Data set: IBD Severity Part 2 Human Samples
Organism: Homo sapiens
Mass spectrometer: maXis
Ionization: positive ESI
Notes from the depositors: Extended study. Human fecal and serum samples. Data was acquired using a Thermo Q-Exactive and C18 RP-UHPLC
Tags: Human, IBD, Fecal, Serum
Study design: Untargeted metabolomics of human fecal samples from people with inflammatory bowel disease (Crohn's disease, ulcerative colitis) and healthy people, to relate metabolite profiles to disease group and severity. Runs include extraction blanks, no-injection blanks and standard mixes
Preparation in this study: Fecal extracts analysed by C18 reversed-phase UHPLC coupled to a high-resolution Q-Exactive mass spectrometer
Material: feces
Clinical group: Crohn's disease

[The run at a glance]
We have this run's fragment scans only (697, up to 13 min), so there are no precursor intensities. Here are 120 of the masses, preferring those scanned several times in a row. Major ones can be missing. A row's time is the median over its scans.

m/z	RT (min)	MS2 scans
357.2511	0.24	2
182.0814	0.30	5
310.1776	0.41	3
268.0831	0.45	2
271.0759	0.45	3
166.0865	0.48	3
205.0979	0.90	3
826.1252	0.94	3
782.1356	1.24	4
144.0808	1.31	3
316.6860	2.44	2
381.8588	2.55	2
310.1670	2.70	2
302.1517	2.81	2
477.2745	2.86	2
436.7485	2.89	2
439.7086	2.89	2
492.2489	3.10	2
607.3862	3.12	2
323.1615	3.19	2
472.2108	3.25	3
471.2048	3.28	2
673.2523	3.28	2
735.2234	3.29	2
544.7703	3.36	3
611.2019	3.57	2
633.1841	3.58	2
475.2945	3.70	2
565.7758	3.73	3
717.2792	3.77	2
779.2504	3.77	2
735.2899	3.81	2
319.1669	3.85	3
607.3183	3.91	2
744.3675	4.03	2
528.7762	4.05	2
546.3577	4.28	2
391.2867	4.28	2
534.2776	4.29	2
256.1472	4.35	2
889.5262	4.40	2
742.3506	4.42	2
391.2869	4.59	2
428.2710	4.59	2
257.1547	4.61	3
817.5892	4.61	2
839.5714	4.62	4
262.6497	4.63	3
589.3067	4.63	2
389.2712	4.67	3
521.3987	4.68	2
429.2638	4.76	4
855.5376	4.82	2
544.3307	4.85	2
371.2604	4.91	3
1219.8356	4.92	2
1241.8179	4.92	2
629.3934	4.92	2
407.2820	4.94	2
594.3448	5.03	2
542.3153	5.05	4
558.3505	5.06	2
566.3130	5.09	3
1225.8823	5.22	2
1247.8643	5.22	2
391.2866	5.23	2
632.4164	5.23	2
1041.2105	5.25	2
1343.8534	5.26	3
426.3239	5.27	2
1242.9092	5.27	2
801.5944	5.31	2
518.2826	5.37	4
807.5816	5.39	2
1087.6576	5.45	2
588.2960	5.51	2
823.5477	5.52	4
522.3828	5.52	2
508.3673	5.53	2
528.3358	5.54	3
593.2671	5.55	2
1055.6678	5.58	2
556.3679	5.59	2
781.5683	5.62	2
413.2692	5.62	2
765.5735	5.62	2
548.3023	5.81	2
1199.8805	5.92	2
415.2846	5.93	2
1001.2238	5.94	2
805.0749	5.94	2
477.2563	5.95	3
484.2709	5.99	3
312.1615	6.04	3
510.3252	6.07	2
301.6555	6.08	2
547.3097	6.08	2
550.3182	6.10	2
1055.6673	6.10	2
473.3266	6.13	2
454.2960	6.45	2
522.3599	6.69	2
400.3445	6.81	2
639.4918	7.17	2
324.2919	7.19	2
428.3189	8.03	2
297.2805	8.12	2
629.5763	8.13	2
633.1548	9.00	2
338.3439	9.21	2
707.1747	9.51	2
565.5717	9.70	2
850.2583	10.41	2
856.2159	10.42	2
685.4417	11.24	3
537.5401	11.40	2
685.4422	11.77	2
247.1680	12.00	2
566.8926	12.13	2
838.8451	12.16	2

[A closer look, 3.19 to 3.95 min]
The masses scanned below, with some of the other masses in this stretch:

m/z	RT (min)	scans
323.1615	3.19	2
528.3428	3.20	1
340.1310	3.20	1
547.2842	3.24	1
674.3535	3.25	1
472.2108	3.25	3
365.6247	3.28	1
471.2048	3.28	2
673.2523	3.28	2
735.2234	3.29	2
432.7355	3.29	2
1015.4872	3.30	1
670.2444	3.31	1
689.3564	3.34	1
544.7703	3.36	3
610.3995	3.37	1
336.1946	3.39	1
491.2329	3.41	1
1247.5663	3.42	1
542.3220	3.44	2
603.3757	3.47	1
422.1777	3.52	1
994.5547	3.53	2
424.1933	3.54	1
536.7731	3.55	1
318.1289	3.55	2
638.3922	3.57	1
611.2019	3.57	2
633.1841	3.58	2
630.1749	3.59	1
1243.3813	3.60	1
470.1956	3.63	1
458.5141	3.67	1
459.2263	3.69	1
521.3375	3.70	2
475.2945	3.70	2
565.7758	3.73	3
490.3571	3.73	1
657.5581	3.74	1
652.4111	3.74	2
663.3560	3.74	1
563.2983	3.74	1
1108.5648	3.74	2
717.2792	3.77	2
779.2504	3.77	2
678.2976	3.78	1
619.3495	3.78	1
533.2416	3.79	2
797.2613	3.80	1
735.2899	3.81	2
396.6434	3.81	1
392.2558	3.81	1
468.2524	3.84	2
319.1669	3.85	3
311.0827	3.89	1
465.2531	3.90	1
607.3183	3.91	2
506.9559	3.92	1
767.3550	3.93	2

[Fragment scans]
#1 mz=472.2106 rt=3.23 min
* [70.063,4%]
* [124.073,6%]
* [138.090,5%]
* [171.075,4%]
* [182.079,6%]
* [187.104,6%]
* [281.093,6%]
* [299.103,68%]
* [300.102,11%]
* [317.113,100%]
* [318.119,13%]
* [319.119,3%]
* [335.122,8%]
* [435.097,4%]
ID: Tentative composition C24H30N3O7+.
Peaks:
138.090 C8H12NO+
171.075 C7H11N2O3+
182.079 C9H12NO3+
281.093 C21H13O+
335.122 C16H19N2O6+ (C8H11NO lost)

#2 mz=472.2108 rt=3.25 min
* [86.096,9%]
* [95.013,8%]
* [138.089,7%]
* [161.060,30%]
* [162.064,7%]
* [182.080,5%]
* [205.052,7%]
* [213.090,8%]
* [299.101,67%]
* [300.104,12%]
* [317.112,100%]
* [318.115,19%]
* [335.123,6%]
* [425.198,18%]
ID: Ion formula C26H31O8+; adduct and structure open. The selected precursor is its M+1 isotope peak.

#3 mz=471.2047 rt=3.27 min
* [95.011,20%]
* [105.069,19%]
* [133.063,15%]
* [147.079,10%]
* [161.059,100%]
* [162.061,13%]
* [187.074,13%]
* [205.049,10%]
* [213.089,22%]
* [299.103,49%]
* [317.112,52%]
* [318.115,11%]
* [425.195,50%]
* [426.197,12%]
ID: [M+H]+ of C26H30O8, probably Limonin, CC1(C)OC2CC(=O)OCC23C1CC(=O)C1(C)C3CCC2(C)C(c3ccoc3)OC(=O)C3OC321.
Chance of each structure for C26H30O8 [M+H]+:
Limonin, CC1(C)OC2CC(=O)OCC23C1CC(=O)C1(C)C3CCC2(C)C(c3ccoc3)OC(=O)C3OC321 (0.73)
CC1(O)CC2CC(=O)OCC23C1CC(=O)C1(C)C3CCC2(C)C(c3ccoc3)OC(=O)C3OC321 (0.06)
CC1(C)OC2CCC(=O)OC23C1CC(=O)C1(C)C3CCC2(C)C(c3ccoc3)OC(=O)C3OC321 (0.04)
CC1(C)OC2CC(=O)OCC23C1CC(=O)C1(C)C3CCC2(C)C(c3ccco3)OC(=O)C3OC321 (0.04)
none of these (0.13)
Peaks:
95.011 C5H3O2+
105.069 C8H9+
133.063 C9H9O+
147.079 C10H11O+
161.059 C10H9O2+
187.074 C12H11O2+
205.049 C11H9O4+
213.089 C14H13O2+
425.195 C25H29O6+ (CH2O2 lost)

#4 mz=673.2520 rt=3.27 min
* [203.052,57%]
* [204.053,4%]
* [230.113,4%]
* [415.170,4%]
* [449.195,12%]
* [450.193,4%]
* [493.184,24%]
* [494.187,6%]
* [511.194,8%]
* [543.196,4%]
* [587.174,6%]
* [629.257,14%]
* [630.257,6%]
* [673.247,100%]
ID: [M+Na]+ of C32H42O14; a weak lead is CC1(C)OC2CC(=O)OCC23C1CC(=O)C1(C)C3CCC(C)(C(OC2OC(CO)C(O)C(O)C2O)c2ccoc2)C12OC2C(=O)O or something close to it. Likely class: Prenol lipids.
Peaks:
493.184 C19H34NaO13+ (C13H8O lost)
629.257 C31H42NaO12+ (CO2 lost)
673.247 C32H42NaO14+ (precursor)

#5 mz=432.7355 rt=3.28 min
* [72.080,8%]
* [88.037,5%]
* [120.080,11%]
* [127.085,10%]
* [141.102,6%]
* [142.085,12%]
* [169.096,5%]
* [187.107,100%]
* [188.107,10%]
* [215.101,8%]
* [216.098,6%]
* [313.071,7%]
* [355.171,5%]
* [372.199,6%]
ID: Small ions: 141.102 C7H13N2O+, 120.080 C8H10N+, 72.080 C4H10N+.

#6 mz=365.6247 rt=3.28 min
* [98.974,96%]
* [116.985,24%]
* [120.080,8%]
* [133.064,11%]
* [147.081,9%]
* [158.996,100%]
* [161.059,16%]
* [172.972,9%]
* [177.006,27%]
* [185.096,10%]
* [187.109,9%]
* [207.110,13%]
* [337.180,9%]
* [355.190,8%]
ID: Small ions: 120.080 C8H10N+.

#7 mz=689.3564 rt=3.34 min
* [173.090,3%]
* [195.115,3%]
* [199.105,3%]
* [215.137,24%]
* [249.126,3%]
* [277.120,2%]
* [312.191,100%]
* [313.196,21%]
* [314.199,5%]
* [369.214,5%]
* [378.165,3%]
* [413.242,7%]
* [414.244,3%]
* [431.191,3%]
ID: Ion C33H49N6O10+, likely [M+H]+ of C33H48N6O10; structure open. Likely class: Polypeptides.
Chance of each structure for C33H48N6O10 [M+H]+:
CC(C)C(NC(=O)C1CCCN1C(=O)C1CCCN1C(=O)C(NC(=O)C(Cc1ccccc1)NC(=O)C(N)CCC(=O)O)C(C)O)C(=O)O (in silico) (0.21)
none of these (0.79)
Peaks:
215.137 C10H19N2O3+
369.214 C22H29N2O3+

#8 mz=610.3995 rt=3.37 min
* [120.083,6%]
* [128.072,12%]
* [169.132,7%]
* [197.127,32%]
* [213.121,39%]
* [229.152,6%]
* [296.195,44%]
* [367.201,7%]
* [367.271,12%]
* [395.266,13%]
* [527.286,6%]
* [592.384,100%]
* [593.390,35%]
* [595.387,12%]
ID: Tentative composition C33H56NO9+. This scan alone may not settle the call.
Peaks:
296.195 C17H28O4+•
367.271 C21H37NO4+•
395.266 C22H37NO5+•
592.384 C33H54NO8+ (H2O lost)

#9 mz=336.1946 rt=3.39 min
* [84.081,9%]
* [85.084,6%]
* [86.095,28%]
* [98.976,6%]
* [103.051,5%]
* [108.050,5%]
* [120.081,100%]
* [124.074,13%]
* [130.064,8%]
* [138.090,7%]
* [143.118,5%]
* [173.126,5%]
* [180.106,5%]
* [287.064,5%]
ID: Ion C17H26N3O4+, likely [M+H]+ of C17H25N3O4; structure open.
Chance of each structure for C17H25N3O4 [M+H]+:
Gly-Leu-Phe, CC(C)CC(NC(=O)CN)C(=O)NC(Cc1ccccc1)C(=O)O (0.13)
Leu-Gly-Phe, CC(C)CC(N)C(=O)NCC(=O)NC(Cc1ccccc1)C(=O)O (0.06)
Phe-Ile-Gly, CCC(C)C(NC(=O)C(N)Cc1ccccc1)C(=O)NCC(=O)O (0.05)
Leu-Phe-Gly, CC(C)CC(N)C(=O)NC(Cc1ccccc1)C(=O)NCC(=O)O (0.04)
Phe-Gly-Leu, CC(C)CC(NC(=O)CNC(=O)C(N)Cc1ccccc1)C(=O)O (0.04)
none of these (0.68)
Peaks:
84.081 C5H10N+
86.095 C5H12N+
120.081 C8H10N+
124.074 C7H10NO+
130.064 C9H8N+
138.090 C8H12NO+ (C9H14N2O3 lost)

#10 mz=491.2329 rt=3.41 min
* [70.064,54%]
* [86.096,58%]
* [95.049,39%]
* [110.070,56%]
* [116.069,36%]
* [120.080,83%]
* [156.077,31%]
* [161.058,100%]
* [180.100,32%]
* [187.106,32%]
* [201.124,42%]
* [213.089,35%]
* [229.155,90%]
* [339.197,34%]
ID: Small ions: 120.080 C8H10N+, 116.069 C5H10NO2+, 86.096 C5H12N+, 70.064 C4H8N+. Commonly read as 120.080 (phenylalanine immonium), 86.096 (leucine or isoleucine immonium), 70.064 (proline immonium), though other structures fit.

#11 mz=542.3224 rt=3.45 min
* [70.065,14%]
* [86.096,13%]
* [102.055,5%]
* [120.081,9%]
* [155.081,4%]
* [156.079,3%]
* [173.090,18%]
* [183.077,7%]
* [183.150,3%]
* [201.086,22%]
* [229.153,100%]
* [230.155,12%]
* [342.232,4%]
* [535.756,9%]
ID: Ion C25H44N5O8+, likely [M+H]+ of C25H43N5O8; structure open. Likely class: Polypeptides.
Peaks:
70.065 C4H8N+
86.096 C5H12N+
120.081 C8H10N+
155.081 C7H11N2O2+
173.090 C7H13N2O3+
201.086 C8H13N2O4+
229.153 C11H21N2O3+
342.232 C12H32N5O6+

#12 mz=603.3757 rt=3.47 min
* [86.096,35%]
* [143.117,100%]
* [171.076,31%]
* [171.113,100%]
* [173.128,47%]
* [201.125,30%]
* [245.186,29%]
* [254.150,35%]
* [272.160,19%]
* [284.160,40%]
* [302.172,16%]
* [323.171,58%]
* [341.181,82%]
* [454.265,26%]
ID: Ion C27H51N6O9+, likely [M+H]+ of C27H50N6O9; structure open.
Peaks:
86.096 C5H12N+
143.117 C7H15N2O+
171.076 C7H11N2O3+
171.113 C8H15N2O2+
173.128 C8H17N2O2+
245.186 C15H23N3+•
284.160 C13H22N3O4+
302.172 C18H24NO3+
341.181 C15H25N4O5+

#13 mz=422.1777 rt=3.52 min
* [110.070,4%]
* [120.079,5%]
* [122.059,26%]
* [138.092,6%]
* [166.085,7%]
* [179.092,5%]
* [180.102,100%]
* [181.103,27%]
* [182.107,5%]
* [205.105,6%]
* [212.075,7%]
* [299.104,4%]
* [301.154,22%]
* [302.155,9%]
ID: Tentative composition C20H28N3O5S+.

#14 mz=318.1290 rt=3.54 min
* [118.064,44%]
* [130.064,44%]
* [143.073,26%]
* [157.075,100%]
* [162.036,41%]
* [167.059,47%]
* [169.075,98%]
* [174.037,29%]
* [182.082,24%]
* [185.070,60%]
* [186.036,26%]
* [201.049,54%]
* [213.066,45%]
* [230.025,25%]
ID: Tentative composition C16H20N3O2S+.
Peaks:
118.064 C8H8N+
130.064 C9H8N+ (C7H12N2O2S lost)
143.073 C10H9N+•
157.075 C10H9N2+ (C6H11NO2S lost)
162.036 C9H8NS+ (C7H12N2O2 lost)
167.059 C11H7N2+ (C5H13NO2S lost)
169.075 C11H9N2+ (C5H11NO2S lost)
174.037 C10H8NS+ (C6H12N2O2 lost)
182.082 C12H10N2+•
185.070 C11H9N2O+ (C5H11NOS lost)
186.036 C11H8NS+ (C5H12N2O2 lost)
213.066 C12H9N2O2+ (C4H11NS lost)
230.025 C12H8NO2S+ (C4H12N2 lost)

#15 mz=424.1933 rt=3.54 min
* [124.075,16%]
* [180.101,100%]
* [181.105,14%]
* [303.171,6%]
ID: Tentative formulas, best first: C20H30N3O5S+ 0.21.

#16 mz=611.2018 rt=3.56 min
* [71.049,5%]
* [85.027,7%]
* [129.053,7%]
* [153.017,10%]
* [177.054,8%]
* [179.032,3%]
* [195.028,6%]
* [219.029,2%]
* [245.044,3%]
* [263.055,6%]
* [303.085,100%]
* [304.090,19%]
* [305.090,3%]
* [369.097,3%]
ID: [M+H]+ of C28H34O15; a weak lead is Hesperidin, COc1ccc(C2CC(=O)c3c(O)cc(OC4OC(COC5OC(C)C(O)C(O)C5O)C(O)C(O)C4O)cc3O2)cc1O or something close to it.
Peaks:
71.049 C4H7O+
85.027 C4H5O2+
129.053 C6H9O3+
153.017 C7H5O4+
177.054 C10H9O3+
195.028 C9H7O5+
263.055 C13H11O6+
303.085 C16H15O6+

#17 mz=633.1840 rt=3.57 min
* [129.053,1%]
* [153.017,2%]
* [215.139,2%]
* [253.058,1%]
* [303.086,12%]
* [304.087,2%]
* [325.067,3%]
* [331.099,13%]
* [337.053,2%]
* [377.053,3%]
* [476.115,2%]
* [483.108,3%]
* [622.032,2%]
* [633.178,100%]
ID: Appears at about the same time as scan 16, and the two masses fit one molecule, C28H34O15, as [M+H]+ there and [M+Na]+ here. [M+Na]+ of C28H34O15; probably Hesperidin, COc1ccc(C2CC(=O)c3c(O)cc(OC4OC(COC5OC(C)C(O)C(O)C5O)C(O)C(O)C4O)cc3O2)cc1O or a near isomer. Likely class: Flavonoids.
Chance of each structure for C28H34O15 [M+Na]+:
Hesperidin, COc1ccc(C2CC(=O)c3c(O)cc(OC4OC(COC5OC(C)C(O)C(O)C5O)C(O)C(O)C4O)cc3O2)cc1O (0.30)
Neohesperidin, COc1ccc(C2CC(=O)c3c(O)cc(OC4OC(CO)C(O)C(O)C4OC4OC(C)C(O)C(O)C4O)cc3O2)cc1O (0.10)
COc1cc(C2CC(=O)c3c(O)cc(OC4OC(CO)C(O)C(O)C4OC4OC(C)C(O)C(O)C4O)cc3O2)ccc1O (0.04)
none of these (0.56)
Peaks:
129.053 C6H9O3+
153.017 C7H5O4+
215.139 C13H20NaO+
303.086 C16H15O6+
337.053 C15H13O9+
476.115 C19H24O14+•
633.178 C28H34NaO15+ (precursor)

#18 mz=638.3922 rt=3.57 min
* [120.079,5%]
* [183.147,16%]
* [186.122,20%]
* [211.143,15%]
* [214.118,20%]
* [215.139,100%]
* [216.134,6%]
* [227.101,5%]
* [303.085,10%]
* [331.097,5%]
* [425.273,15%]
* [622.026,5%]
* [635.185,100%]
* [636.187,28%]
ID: Ion C30H52N7O8+, likely [M+H]+ of C30H51N7O8; structure open. Likely class: Polypeptides. This scan alone may not settle the call.
Peaks:
120.079 C8H10N+
183.147 C10H19N2O+
186.122 C8H16N3O2+
211.143 C11H19N2O2+
214.118 C9H16N3O3+
215.139 C10H19N2O3+
216.134 C9H18N3O3+
425.273 C21H37N4O5+

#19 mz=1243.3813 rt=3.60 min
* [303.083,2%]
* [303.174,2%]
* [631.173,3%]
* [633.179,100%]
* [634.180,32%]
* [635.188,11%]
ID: Comes out with scan 17, and the two masses fit one molecule, C28H34O15, as [M+Na]+ there and [2M+Na]+ here. So this ion is probably C56H68NaO30+.

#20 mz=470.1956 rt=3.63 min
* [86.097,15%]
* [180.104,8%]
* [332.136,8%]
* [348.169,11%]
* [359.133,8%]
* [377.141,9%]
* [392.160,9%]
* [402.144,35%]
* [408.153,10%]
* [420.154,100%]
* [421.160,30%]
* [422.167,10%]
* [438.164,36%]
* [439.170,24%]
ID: Reads as metal adduct ion.

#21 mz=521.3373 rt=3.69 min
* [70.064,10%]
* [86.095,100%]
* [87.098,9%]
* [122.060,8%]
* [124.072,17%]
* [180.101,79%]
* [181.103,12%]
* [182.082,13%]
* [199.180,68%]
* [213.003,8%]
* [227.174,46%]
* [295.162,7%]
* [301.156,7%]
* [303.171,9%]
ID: Ion C27H45N4O6+, likely [M+H]+ of C27H44N4O6; structure open.
Peaks:
70.064 C4H8N+
86.095 C5H12N+
122.060 C7H8NO+
124.072 C5H8N4+•
180.101 C10H14NO2+
182.082 C12H10N2+•
199.180 C11H23N2O+
227.174 C12H23N2O2+
295.162 C15H23N2O4+

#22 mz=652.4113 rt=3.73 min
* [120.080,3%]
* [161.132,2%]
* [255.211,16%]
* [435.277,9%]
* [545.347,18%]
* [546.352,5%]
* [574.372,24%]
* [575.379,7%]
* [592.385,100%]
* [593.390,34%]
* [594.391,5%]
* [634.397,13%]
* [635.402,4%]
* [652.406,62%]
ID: Ion C35H58NO10+, likely [M+H]+ of C35H57NO10; structure open.

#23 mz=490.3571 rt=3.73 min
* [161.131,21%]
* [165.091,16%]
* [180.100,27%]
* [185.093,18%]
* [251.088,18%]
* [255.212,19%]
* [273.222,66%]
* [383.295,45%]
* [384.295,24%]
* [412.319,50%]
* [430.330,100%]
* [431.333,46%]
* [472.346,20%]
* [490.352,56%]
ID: Neutral losses: C2H4O2 to 430.330. Small ions: 161.131 C12H17+.

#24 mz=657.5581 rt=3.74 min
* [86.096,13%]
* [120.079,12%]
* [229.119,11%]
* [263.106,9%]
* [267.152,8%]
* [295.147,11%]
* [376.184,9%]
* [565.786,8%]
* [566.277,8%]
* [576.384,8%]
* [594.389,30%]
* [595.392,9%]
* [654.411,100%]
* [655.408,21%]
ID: Small ions: 120.079 C8H10N+, 86.096 C5H12N+.

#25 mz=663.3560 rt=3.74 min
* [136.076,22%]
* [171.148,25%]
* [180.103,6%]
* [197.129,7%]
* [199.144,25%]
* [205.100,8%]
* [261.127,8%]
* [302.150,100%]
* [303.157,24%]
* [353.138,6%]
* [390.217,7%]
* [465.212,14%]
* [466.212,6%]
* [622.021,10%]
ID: [M+H]+ of C35H46N6O7; probably Tynorphin, CC(C)C(N)C(=O)NC(C(=O)NC(Cc1ccc(O)cc1)C(=O)N1CCCC1C(=O)NC(Cc1c[nH]c2ccccc12)C(=O)O)C(C)C or a near isomer.
Peaks:
171.148 C9H19N2O+
205.100 C16H13+
465.212 C25H29N4O5+ (C10H18N2O2 lost)

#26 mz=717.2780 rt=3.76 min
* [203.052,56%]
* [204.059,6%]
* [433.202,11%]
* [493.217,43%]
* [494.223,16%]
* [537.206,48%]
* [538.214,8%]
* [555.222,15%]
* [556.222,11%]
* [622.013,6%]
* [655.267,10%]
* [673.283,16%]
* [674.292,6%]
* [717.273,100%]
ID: Ion C34H46NaO15+, likely [M+Na]+ of C34H46O15; structure open.
Chance of each structure for C34H46O15 [M+Na]+:
Nomilin glucoside, CC(=O)OC1CC(=O)OC(C)(C)C2CC(=O)C3(C)C(CCC(C)(C(OC4OC(CO)C(O)C(O)C4O)c4ccoc4)C34OC4C(=O)O)C12C (0.27)
none of these (0.73)
Peaks:
203.052 C6H12NaO6+
537.206 C28H34NaO9+ (C6H12O6 lost)
538.214 C28H35NaO9+•
556.222 C28H37NaO10+•
655.267 C33H44NaO12+ (CH2O3 lost)
673.283 C33H46NaO13+ (CO2 lost)
717.273 C34H46NaO15+ (precursor)

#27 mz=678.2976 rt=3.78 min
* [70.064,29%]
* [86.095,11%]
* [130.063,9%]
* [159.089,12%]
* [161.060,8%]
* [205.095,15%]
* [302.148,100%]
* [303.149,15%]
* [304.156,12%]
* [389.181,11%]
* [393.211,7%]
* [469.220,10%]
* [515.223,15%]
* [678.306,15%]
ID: Small ions: 86.095 C5H12N+, 70.064 C4H8N+. Commonly read as 70.064 (proline immonium), though other structures fit.

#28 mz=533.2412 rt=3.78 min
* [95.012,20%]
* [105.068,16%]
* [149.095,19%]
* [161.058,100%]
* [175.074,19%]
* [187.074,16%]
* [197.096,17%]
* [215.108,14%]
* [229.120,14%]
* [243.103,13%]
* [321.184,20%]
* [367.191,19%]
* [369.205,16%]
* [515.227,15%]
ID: Tentative composition C28H37O10+.
Chance of each structure for C28H36O10 [M+H]+:
Nomilinic acid, CC(=O)OC(CC(=O)O)C1(C)C(C(C)(C)O)CC(=O)C2(C)C1CCC1(C)C(c3ccoc3)OC(=O)C3OC312 (0.08)
12alpha-Hydroxyamoorstatin, CC(=O)OC1CC(O)C23COC(O)C1(C)C2CC(O)C1(C)C3C(=O)C(O)C2(C)C(c3ccoc3)CC3OC321 (0.06)
none of these (0.86)
Peaks:
95.012 C5H3O2+
105.068 C8H9+
149.095 C10H13O+
161.058 C10H9O2+
175.074 C11H11O2+
187.074 C12H11O2+
229.120 C15H17O2+
321.184 C22H25O2+
369.205 C23H29O4+ (C5H8O6 lost)
515.227 C28H35O9+ (H2O lost)

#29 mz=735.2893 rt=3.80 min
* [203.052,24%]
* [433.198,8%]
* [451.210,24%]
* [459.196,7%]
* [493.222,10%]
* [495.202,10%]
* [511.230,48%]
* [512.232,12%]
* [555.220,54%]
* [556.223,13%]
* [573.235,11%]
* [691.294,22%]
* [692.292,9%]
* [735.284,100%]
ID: [M+Na]+ of C34H48O16; a weak lead is Nomilinic acid glycoside, CC(=O)OC(CC(=O)O)C1(C)C(C(C)(C)O)CC(=O)C2(C)C1CCC(C)(C(OC1OC(CO)C(O)C(O)C1O)c1ccoc1)C21OC1C(=O)O or something close to it.
Chance of each structure for C34H48O16 [M+Na]+:
Nomilinic acid glycoside, CC(=O)OC(CC(=O)O)C1(C)C(C(C)(C)O)CC(=O)C2(C)C1CCC(C)(C(OC1OC(CO)C(O)C(O)C1O)c1ccoc1)C21OC1C(=O)O (0.15)
none of these (0.85)
Peaks:
203.052 C6H12NaO6+
433.198 C25H30NaO5+
735.284 C34H48NaO16+ (precursor)

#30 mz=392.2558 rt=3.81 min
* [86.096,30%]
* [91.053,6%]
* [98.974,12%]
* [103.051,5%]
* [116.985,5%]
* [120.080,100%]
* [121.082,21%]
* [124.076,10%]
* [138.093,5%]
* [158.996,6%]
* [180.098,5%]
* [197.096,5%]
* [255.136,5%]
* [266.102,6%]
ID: Ion formula C21H34N3O4+; adduct and structure open. This scan alone may not settle the call.
Chance of each structure for C21H33N3O4 [M+H]+:
Leu-Phe-Leu, CC(C)CC(N)C(=O)NC(Cc1ccccc1)C(=O)NC(CC(C)C)C(=O)O (0.16)
Ile-Phe-Ile, CCC(C)C(N)C(=O)NC(Cc1ccccc1)C(=O)NC(C(=O)O)C(C)CC (0.06)
Phe-Ile-Leu, CCC(C)C(NC(=O)C(N)Cc1ccccc1)C(=O)NC(CC(C)C)C(=O)O (0.06)
Leu-Leu-Phe, CC(C)CC(N)C(=O)NC(CC(C)C)C(=O)NC(Cc1ccccc1)C(=O)O (0.06)
Ile-Phe-Leu, CCC(C)C(N)C(=O)NC(Cc1ccccc1)C(=O)NC(CC(C)C)C(=O)O (0.05)
none of these (0.61)
Peaks:
86.096 C5H12N+
91.053 C7H7+
120.080 C8H10N+
197.096 C14H13O+

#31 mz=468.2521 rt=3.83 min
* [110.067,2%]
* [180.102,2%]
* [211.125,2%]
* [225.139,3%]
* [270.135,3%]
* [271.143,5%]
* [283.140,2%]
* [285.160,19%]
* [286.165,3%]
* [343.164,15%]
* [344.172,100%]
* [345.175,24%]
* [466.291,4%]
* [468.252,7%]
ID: Tentative composition C26H34N3O5+. This scan alone may not settle the call.
Peaks:
271.143 C16H19N2O2+ (C10H15NO3 lost)
285.160 C22H21+ (C4H13N3O5 lost)
343.164 C19H23N2O4+ (C7H11NO lost)
344.172 C19H24N2O4+•

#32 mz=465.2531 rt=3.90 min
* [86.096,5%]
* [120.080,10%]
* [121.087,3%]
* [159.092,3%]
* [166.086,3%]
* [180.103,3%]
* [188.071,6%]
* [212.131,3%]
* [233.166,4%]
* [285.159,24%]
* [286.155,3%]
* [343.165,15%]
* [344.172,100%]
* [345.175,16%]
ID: Small ions: 120.080 C8H10N+, 86.096 C5H12N+.

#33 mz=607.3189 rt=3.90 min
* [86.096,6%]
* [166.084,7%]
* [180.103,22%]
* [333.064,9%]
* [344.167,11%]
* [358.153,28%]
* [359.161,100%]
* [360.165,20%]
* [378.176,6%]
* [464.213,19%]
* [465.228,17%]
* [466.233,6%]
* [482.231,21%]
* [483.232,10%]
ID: Ion C33H43N4O7+, likely [M+H]+ of C33H42N4O7; structure open. Likely class: Tetrapyrroles and derivatives.
Peaks:
86.096 C5H12N+
344.167 C16H26NO7+
358.153 C22H20N3O2+
359.161 C24H23O3+
464.213 C26H30N3O5+ (C7H13NO2 lost)
482.231 C31H32NO4+

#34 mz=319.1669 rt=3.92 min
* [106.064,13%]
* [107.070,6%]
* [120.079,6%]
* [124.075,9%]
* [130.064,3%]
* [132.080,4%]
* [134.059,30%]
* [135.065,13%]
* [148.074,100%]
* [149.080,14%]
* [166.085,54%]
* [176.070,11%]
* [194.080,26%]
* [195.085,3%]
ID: Ion C17H23N2O4+, likely [M+H]+ of C17H22N2O4; structure open.
Peaks:
106.064 C7H8N+
120.079 C8H10N+ (C9H13NO4 lost)
124.075 C7H10NO+ (C10H13NO3 lost)
134.059 C8H8NO+ (C9H15NO3 lost)
148.074 C9H10NO+ (C8H13NO3 lost)
166.085 C9H12NO2+ (C8H11NO2 lost)
176.070 C10H10NO2+ (C7H13NO2 lost)
194.080 C10H12NO3+ (C7H11NO lost)

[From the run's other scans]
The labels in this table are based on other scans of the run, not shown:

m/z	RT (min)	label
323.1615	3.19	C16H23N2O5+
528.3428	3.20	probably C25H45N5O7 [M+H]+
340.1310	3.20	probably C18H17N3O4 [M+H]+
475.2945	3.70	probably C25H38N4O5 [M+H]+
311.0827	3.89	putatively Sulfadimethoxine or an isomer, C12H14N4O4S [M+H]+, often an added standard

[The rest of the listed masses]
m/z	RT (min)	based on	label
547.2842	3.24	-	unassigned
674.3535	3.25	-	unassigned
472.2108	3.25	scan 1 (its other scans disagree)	tentatively C24H30N3O7+
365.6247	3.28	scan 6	unassigned
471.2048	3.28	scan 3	likely Limonin, C26H30O8 [M+H]+
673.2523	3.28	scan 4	tentatively CC1(C)OC2CC(=O)OCC23C1CC(=O)C1(C)C3CCC(C)(C(OC2OC(CO)C(O)C(O)C2O)c2ccoc2)C12OC2C(=O)O or an isomer, C32H42O14 [M+Na]+
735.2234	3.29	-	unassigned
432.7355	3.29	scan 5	unassigned
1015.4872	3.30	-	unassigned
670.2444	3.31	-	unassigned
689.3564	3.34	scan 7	probably C33H48N6O10 [M+H]+
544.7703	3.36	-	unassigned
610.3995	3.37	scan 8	tentatively C33H56NO9+
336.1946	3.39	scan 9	probably C17H25N3O4 [M+H]+
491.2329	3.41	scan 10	unassigned
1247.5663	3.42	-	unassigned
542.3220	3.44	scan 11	probably C25H43N5O8 [M+H]+
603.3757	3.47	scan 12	probably C27H50N6O9 [M+H]+
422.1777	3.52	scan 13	tentatively C20H28N3O5S+
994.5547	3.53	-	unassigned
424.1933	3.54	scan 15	unassigned
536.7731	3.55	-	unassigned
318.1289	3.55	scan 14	tentatively C16H20N3O2S+
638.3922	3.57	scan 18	probably C30H51N7O8 [M+H]+
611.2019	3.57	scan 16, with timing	probably [M+H]+ of the molecule that gives 633.1841 (likely Hesperidin or an isomer)
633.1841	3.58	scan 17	likely Hesperidin or an isomer, C28H34O15 [M+Na]+
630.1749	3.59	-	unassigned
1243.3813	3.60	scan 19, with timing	probably [2M+Na]+ of the molecule that gives 633.1841 (likely Hesperidin or an isomer)
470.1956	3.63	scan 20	probably a metal adduct ion
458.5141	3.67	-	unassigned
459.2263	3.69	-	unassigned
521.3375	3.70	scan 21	probably C27H44N4O6 [M+H]+
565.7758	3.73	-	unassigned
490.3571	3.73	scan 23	unassigned
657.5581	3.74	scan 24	unassigned
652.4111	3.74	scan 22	probably C35H57NO10 [M+H]+
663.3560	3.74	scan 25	likely Tynorphin or an isomer, C35H46N6O7 [M+H]+
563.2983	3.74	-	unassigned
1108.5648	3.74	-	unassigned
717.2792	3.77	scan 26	probably C34H46O15 [M+Na]+
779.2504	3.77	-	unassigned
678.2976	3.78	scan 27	unassigned
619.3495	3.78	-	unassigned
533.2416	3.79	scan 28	tentatively C28H37O10+
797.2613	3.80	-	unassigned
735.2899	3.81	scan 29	tentatively Nomilinic acid glycoside or an isomer, C34H48O16 [M+Na]+
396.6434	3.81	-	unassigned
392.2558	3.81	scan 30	probably C21H34N3O4+
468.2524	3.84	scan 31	tentatively C26H34N3O5+
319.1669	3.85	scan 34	probably C17H22N2O4 [M+H]+
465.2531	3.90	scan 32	unassigned
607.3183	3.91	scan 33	probably C33H42N4O7 [M+H]+
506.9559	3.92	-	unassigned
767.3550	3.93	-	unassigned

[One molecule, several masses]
- At 3.58 min, 3 masses probably come from one molecule, likely Hesperidin or an isomer (C28H34O15): 633.1841 [M+Na]+, 611.2019 [M+H]+ and 1243.3813 [2M+Na]+.